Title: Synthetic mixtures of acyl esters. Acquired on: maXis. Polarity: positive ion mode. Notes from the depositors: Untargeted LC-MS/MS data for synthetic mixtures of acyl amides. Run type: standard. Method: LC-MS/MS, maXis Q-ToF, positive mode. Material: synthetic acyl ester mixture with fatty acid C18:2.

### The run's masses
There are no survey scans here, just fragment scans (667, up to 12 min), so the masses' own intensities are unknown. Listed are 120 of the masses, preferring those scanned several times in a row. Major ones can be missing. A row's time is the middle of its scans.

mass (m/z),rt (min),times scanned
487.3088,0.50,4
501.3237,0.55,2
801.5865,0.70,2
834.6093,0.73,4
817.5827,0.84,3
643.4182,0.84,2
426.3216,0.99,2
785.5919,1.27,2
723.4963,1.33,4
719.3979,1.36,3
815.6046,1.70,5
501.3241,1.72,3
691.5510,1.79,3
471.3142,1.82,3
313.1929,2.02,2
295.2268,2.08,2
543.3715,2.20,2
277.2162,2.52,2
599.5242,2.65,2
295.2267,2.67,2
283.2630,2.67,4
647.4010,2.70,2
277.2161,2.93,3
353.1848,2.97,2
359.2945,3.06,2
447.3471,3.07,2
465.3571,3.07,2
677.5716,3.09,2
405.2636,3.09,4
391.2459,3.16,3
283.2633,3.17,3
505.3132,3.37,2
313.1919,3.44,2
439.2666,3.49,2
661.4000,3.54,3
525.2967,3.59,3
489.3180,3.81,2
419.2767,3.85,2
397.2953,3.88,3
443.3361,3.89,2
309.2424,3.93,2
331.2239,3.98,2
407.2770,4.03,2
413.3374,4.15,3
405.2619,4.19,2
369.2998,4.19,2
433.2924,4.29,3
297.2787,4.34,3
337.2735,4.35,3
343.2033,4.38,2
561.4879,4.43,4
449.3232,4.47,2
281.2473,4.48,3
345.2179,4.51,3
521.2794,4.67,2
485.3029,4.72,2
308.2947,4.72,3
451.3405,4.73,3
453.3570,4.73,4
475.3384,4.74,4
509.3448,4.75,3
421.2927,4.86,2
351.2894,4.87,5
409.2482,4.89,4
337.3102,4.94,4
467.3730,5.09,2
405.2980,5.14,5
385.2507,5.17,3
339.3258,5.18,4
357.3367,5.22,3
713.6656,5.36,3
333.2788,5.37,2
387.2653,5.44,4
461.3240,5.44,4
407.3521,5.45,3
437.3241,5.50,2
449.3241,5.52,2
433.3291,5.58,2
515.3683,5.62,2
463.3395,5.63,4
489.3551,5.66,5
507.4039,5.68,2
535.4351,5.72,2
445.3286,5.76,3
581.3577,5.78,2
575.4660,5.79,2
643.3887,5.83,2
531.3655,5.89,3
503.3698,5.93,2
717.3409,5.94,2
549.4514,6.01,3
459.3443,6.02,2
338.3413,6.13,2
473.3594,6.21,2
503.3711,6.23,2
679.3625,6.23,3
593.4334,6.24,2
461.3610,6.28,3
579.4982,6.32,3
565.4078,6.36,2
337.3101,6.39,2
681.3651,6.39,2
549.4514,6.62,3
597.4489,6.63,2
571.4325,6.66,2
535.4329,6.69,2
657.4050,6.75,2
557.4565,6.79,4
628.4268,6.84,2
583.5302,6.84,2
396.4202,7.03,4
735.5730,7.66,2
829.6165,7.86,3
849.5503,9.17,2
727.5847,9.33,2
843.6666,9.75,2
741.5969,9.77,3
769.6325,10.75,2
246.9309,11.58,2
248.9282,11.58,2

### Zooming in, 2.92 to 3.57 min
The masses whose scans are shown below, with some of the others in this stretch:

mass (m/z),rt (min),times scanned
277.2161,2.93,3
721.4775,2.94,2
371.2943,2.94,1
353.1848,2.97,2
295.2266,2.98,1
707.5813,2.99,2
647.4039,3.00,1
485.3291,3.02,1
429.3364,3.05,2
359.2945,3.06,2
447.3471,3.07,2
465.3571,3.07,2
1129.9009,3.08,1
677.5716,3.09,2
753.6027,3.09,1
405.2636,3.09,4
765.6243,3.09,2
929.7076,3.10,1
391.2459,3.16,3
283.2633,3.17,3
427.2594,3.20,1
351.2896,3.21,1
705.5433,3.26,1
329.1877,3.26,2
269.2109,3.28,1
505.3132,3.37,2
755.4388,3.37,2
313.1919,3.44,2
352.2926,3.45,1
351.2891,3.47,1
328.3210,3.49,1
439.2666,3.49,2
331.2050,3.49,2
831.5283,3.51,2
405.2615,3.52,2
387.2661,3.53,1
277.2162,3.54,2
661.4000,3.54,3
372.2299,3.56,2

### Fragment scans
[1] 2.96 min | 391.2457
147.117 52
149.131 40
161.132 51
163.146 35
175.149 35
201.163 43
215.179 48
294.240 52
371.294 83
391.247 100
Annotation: Tentative composition C21H36NaO5+.
Peaks:
m/z 391.247 C21H36NaO5+ (precursor)
m/z 215.179 C16H23+
m/z 201.163 C15H21+
Chance of each structure for C21H36O5 [M+Na]+:
Beta-Cortol, CC12CCC(O)CC1CCC1C2C(O)CC2(C)C1CCC2(O)C(O)CO (10%)
something else (90%)

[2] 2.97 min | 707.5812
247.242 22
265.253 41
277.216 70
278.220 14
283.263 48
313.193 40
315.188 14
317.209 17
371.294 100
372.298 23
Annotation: Tentative composition C43H79O7+.
Peaks:
m/z 371.294 C25H39O2+
m/z 283.263 C18H35O2+
m/z 265.253 C18H33O+
m/z 247.242 C18H31+

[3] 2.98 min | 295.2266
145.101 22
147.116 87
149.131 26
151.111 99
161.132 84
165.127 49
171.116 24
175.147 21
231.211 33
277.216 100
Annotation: Ion C18H31O3+, likely [M+H]+ of C18H30O3; structure open.
Peaks:
m/z 231.211 C17H27+ (loss of CH2O2 + H2O)

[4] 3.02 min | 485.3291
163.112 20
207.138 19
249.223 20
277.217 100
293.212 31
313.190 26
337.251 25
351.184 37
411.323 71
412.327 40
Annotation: No confident match or formula.

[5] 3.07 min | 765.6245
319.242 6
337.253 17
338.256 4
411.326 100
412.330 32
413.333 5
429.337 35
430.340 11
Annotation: Tentative composition C46H85O8+.
Peaks:
m/z 411.326 C28H43O2+
m/z 337.253 C24H33O+
m/z 319.242 C24H31+

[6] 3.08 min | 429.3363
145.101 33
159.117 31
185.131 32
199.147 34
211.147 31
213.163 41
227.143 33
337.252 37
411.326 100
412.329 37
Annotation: The ion is C28H45O3+. Class: Steroids and steroid derivatives.
Peaks:
m/z 411.326 C28H43O2+ (loss of H2O)
m/z 227.143 C16H19O+
m/z 213.163 C16H21+
m/z 211.147 C16H19+
m/z 199.147 C15H19+
m/z 185.131 C14H17+

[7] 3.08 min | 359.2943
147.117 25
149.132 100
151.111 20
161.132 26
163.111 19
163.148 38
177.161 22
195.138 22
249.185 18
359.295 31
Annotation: The ion is C24H39O2+. Class: Steroids and steroid derivatives.
Peaks:
m/z 359.295 C24H39O2+ (precursor)
m/z 249.185 C16H25O2+
m/z 195.138 C12H19O2+

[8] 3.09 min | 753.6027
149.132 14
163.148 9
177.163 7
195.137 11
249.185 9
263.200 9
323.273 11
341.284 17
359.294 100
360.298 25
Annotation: The ion is C48H81O6+. Class: Steroids and steroid derivatives.
Peaks:
m/z 359.294 C24H39O2+
m/z 341.284 C24H37O+
m/z 323.273 C24H35+
m/z 263.200 C17H27O2+
m/z 249.185 C16H25O2+
m/z 195.137 C12H19O2+
m/z 177.163 C13H21+

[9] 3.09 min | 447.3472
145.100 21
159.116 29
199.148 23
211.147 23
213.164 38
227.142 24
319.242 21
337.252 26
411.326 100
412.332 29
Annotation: Tentatively CC(C)COC(=O)CCC(C)C1CCC2C3C(O)CC4CC(O)CCC4(C)C3CC(O)C12C or a related isomer (C28H48O5, [M+H-H2O]+). Class: Steroids and steroid derivatives.
Peaks:
m/z 411.326 C28H43O2+ (loss of 2 H2O)
m/z 227.142 C16H19O+
m/z 213.164 C16H21+
m/z 211.147 C16H19+
m/z 199.148 C15H19+
Chance of each structure for C28H48O5 [M+H-H2O]+:
CC(CCC(=O)OC(C)(C)C)C1CCC2C3C(O)CC4CC(O)CCC4(C)C3CC(O)C12C (5%)
CC(C)COC(=O)CCC(C)C1CCC2C3C(O)CC4CC(O)CCC4(C)C3CC(O)C12C (5%)
something else (90%)

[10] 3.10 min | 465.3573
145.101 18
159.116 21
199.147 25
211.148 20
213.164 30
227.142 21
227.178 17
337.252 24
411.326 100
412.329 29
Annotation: Appears at about the same time as scan 9, and together they fit one molecule, C28H48O5, as [M+H-H2O]+ there and [M+H]+ here. The ion is then C28H49O5+.
Peaks:
m/z 411.326 C28H43O2+ (loss of 3 H2O)
m/z 227.178 C17H23+
m/z 227.142 C16H19O+
m/z 213.164 C16H21+
m/z 211.148 C16H19+
m/z 199.147 C15H19+
Chance of each structure for C28H48O5 [M+H]+:
CCCCOC(=O)CCC(C)C1CCC2C3C(O)CC4CC(O)CCC4(C)C3CC(O)C12C (19%)
CC(C)COC(=O)CCC(C)C1CCC2C3C(O)CC4CC(O)CCC4(C)C3CC(O)C12C (15%)
CC(CCC(=O)OC(C)(C)C)C1CCC2C3C(O)CC4CC(O)CCC4(C)C3CC(O)C12C (6%)
something else (60%)

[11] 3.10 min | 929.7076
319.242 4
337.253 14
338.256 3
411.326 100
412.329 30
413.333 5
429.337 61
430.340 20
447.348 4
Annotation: Comes out with scan 9, and together they fit one molecule, C28H48O5, as [M+H-H2O]+ there and [2M+H]+ here. That would make the ion C56H97O10+.
Peaks:
m/z 447.348 C28H47O4+
m/z 429.337 C28H45O3+
m/z 411.326 C28H43O2+
m/z 337.253 C24H33O+
Chance of each structure for C28H48O5 [2M+H]+:
CC(C)COC(=O)CCC(C)C1CCC2C3C(O)CC4CC(O)CCC4(C)C3CC(O)C12C (10%)
CC(CCC(=O)OC(C)(C)C)C1CCC2C3C(O)CC4CC(O)CCC4(C)C3CC(O)C12C (4%)
CCC(C)OC(=O)CCC(C)C1CCC2C3C(O)CC4CC(O)CCC4(C)C3CC(O)C12C (4%)
something else (82%)

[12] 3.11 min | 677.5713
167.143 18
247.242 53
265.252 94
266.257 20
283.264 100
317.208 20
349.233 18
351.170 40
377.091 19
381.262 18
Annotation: The ion is C42H77O6+.
Peaks:
m/z 381.262 C22H37O5+
m/z 283.264 C18H35O2+
m/z 265.252 C18H33O+
m/z 247.242 C18H31+
m/z 167.143 C11H19O+

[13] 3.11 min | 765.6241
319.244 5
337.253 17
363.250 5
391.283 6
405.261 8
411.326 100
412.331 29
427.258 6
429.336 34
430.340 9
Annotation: Tentative composition C46H85O8+.
Peaks:
m/z 411.326 C28H43O2+
m/z 391.283 C24H39O4+
m/z 337.253 C24H33O+

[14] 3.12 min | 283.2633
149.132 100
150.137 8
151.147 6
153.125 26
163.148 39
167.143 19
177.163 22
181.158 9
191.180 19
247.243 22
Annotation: Ion C18H35O2+, likely [M+H]+ of C18H34O2; structure open.

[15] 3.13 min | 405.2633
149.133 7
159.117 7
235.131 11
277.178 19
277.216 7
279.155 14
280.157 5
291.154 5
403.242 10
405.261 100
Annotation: Tentative composition C24H37O5+.

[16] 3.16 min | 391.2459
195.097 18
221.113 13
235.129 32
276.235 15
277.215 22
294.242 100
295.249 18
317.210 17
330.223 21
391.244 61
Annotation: Tentative composition C21H36NaO5+.

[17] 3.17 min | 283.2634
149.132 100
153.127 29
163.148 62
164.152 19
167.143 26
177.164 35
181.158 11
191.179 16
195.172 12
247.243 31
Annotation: Ion C18H35O2+, likely [M+H]+ of C18H34O2; structure open. Class: Fatty Acyls.
Peaks:
m/z 247.243 C18H31+ (loss of 2 H2O)
m/z 181.158 C12H21O+
m/z 167.143 C11H19O+

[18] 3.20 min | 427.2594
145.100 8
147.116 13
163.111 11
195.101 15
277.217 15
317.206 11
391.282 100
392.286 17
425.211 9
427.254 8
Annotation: Losses from the precursor: HCl to 391.282.

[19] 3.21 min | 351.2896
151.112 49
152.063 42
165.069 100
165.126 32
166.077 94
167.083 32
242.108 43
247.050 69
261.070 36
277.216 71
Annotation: Tentative composition C22H39O3+.

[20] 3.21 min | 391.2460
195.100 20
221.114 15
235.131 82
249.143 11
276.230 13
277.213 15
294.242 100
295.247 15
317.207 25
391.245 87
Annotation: Tentative composition C21H36NaO5+.
Peaks:
m/z 391.245 C21H36NaO5+ (precursor)
m/z 317.207 C18H30NaO3+ (loss of C3H6O2)
m/z 235.131 C12H20NaO3+
m/z 221.114 C11H18NaO3+

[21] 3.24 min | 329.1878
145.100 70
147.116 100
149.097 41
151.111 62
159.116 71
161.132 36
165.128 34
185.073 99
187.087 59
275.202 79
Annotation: The ion is C19H30KO2+. Another ion of the same compound would help confirm this.
Peaks:
m/z 187.087 C11H16K+
m/z 185.073 C11H14K+
m/z 149.097 C10H13O+

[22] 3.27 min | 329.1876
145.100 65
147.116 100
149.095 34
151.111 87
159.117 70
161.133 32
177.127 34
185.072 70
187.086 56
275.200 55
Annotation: The ion is C19H30KO2+. Another ion of the same compound would help confirm this.
Peaks:
m/z 275.200 C18H27O2+ (loss of CH3K)
m/z 185.072 C11H14K+
m/z 177.127 C12H17O+

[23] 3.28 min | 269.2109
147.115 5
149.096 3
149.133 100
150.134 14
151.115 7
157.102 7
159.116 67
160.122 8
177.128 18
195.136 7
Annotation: Tentative composition C16H29O3+.

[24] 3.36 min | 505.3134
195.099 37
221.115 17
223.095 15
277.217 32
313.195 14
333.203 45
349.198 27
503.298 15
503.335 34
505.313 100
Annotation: Unassigned.

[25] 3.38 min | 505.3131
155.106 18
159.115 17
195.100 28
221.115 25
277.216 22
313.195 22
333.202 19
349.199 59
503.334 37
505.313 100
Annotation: Low-mass fragments fit 155.106 C9H15O2+.

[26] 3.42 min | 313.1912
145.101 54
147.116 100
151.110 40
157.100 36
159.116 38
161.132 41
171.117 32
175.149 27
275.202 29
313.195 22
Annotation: Low-mass fragments fit 171.117 C13H15+. Candidate ion formulas, none certain: C19H25N2O2+, score 0.81. Top candidate: [M+H]+ of C19H24N2O2.

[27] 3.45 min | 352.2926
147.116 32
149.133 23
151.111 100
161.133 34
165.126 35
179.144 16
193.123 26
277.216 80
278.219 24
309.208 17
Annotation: Not annotated.

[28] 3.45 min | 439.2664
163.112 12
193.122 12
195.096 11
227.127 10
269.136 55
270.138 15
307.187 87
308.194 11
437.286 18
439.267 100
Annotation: Ion C22H40NaO7+, likely [M+Na]+ of C22H40O7; structure open.
Peaks:
m/z 439.267 C22H40NaO7+ (precursor)
m/z 307.187 C16H28NaO4+
m/z 269.136 C12H22NaO5+
m/z 227.127 C12H19O4+
m/z 193.122 C12H17O2+

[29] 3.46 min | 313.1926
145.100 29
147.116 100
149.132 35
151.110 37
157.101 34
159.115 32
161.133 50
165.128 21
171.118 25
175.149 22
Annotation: Low-mass fragments fit 157.101 C12H13+.

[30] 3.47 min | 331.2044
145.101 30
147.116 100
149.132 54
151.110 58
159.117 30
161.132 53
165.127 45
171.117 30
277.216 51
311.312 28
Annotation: No annotation.

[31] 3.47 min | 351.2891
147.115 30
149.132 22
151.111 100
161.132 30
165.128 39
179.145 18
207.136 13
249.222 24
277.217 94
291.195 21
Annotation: Tentative composition C22H39O3+. Another ion of the same compound would help confirm this.

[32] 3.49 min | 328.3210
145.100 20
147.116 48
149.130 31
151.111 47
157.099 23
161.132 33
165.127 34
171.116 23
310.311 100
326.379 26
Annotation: The ion is C20H42NO2+.
Peaks:
m/z 310.311 C20H40NO+ (loss of H2O)
Chance of each structure for C20H41NO2 [M+H]+:
N,N-Dimethylsphingosine, CCCCCCCCCCCCCC=CC(O)C(CO)N(C)C (14%)
3-amino-2-methoxynonadec-5-en-4-ol, CCCCCCCCCCCCCC=CC(O)C(N)C(C)OC (6%)
something else (80%)

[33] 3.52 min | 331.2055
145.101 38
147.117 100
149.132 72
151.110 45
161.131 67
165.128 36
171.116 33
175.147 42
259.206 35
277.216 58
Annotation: Low-mass fragments fit 171.116 C13H15+.

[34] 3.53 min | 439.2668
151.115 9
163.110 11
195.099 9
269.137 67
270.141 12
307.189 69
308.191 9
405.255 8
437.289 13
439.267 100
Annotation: Ion C22H40NaO7+, likely [M+Na]+ of C22H40O7; structure open.
Peaks:
m/z 439.267 C22H40NaO7+ (precursor)
m/z 307.189 C16H28NaO4+
m/z 195.099 C9H16NaO3+

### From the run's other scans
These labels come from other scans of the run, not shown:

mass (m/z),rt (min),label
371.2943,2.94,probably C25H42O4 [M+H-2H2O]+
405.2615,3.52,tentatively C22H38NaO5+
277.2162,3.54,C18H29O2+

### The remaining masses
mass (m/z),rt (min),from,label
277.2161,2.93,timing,probably [M+H-H2O]+ of the molecule that gives 295.2266 (C18H30O3)
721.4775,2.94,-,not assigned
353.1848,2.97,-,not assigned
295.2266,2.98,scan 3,probably C18H30O3 [M+H]+
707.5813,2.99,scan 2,tentatively C43H79O7+
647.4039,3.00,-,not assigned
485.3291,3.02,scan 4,not assigned
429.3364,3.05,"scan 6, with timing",probably [M+H-2H2O]+ of the molecule that gives 447.3471 (C28H48O5)
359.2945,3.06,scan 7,C24H39O2+
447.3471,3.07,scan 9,"tentatively CC(C)COC(=O)CCC(C)C1CCC2C3C(O)CC4CC(O)CCC4(C)C3CC(O)C12C or an isomer, C28H48O5 [M+H-H2O]+"
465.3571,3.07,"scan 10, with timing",probably [M+H]+ of the molecule that gives 447.3471 (C28H48O5)
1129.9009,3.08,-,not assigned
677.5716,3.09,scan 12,C42H77O6+
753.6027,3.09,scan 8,C48H81O6+
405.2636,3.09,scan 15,tentatively C24H37O5+
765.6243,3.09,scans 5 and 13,tentatively C46H85O8+
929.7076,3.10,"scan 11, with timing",probably [2M+H]+ of the molecule that gives 447.3471 (C28H48O5)
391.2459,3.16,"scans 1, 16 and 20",tentatively C21H36NaO5+
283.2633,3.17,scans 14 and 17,probably C18H34O2 [M+H]+
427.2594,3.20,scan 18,not assigned
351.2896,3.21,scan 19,tentatively C22H39O3+
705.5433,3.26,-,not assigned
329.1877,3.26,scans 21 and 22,probably C19H30KO2+
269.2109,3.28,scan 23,tentatively C16H29O3+
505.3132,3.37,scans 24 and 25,not assigned
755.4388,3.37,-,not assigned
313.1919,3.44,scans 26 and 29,not assigned
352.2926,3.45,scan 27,not assigned
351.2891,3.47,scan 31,tentatively C22H39O3+
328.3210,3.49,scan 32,C20H42NO2+
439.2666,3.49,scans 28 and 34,probably C22H40O7 [M+Na]+
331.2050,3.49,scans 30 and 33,not assigned
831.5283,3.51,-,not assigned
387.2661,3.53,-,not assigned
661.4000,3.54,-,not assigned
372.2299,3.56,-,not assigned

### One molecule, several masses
- At 2.98 min, 2 masses probably come from one molecule, C18H30O3: 295.2266 [M+H]+ and 277.2161 [M+H-H2O]+.
- At 3.07 min, 4 masses probably come from one molecule, tentatively CC(C)COC(=O)CCC(C)C1CCC2C3C(O)CC4CC(O)CCC4(C)C3CC(O)C12C or an isomer (C28H48O5): 447.3471 [M+H-H2O]+, 465.3571 [M+H]+, 429.3364 [M+H-2H2O]+ and 929.7076 [2M+H]+.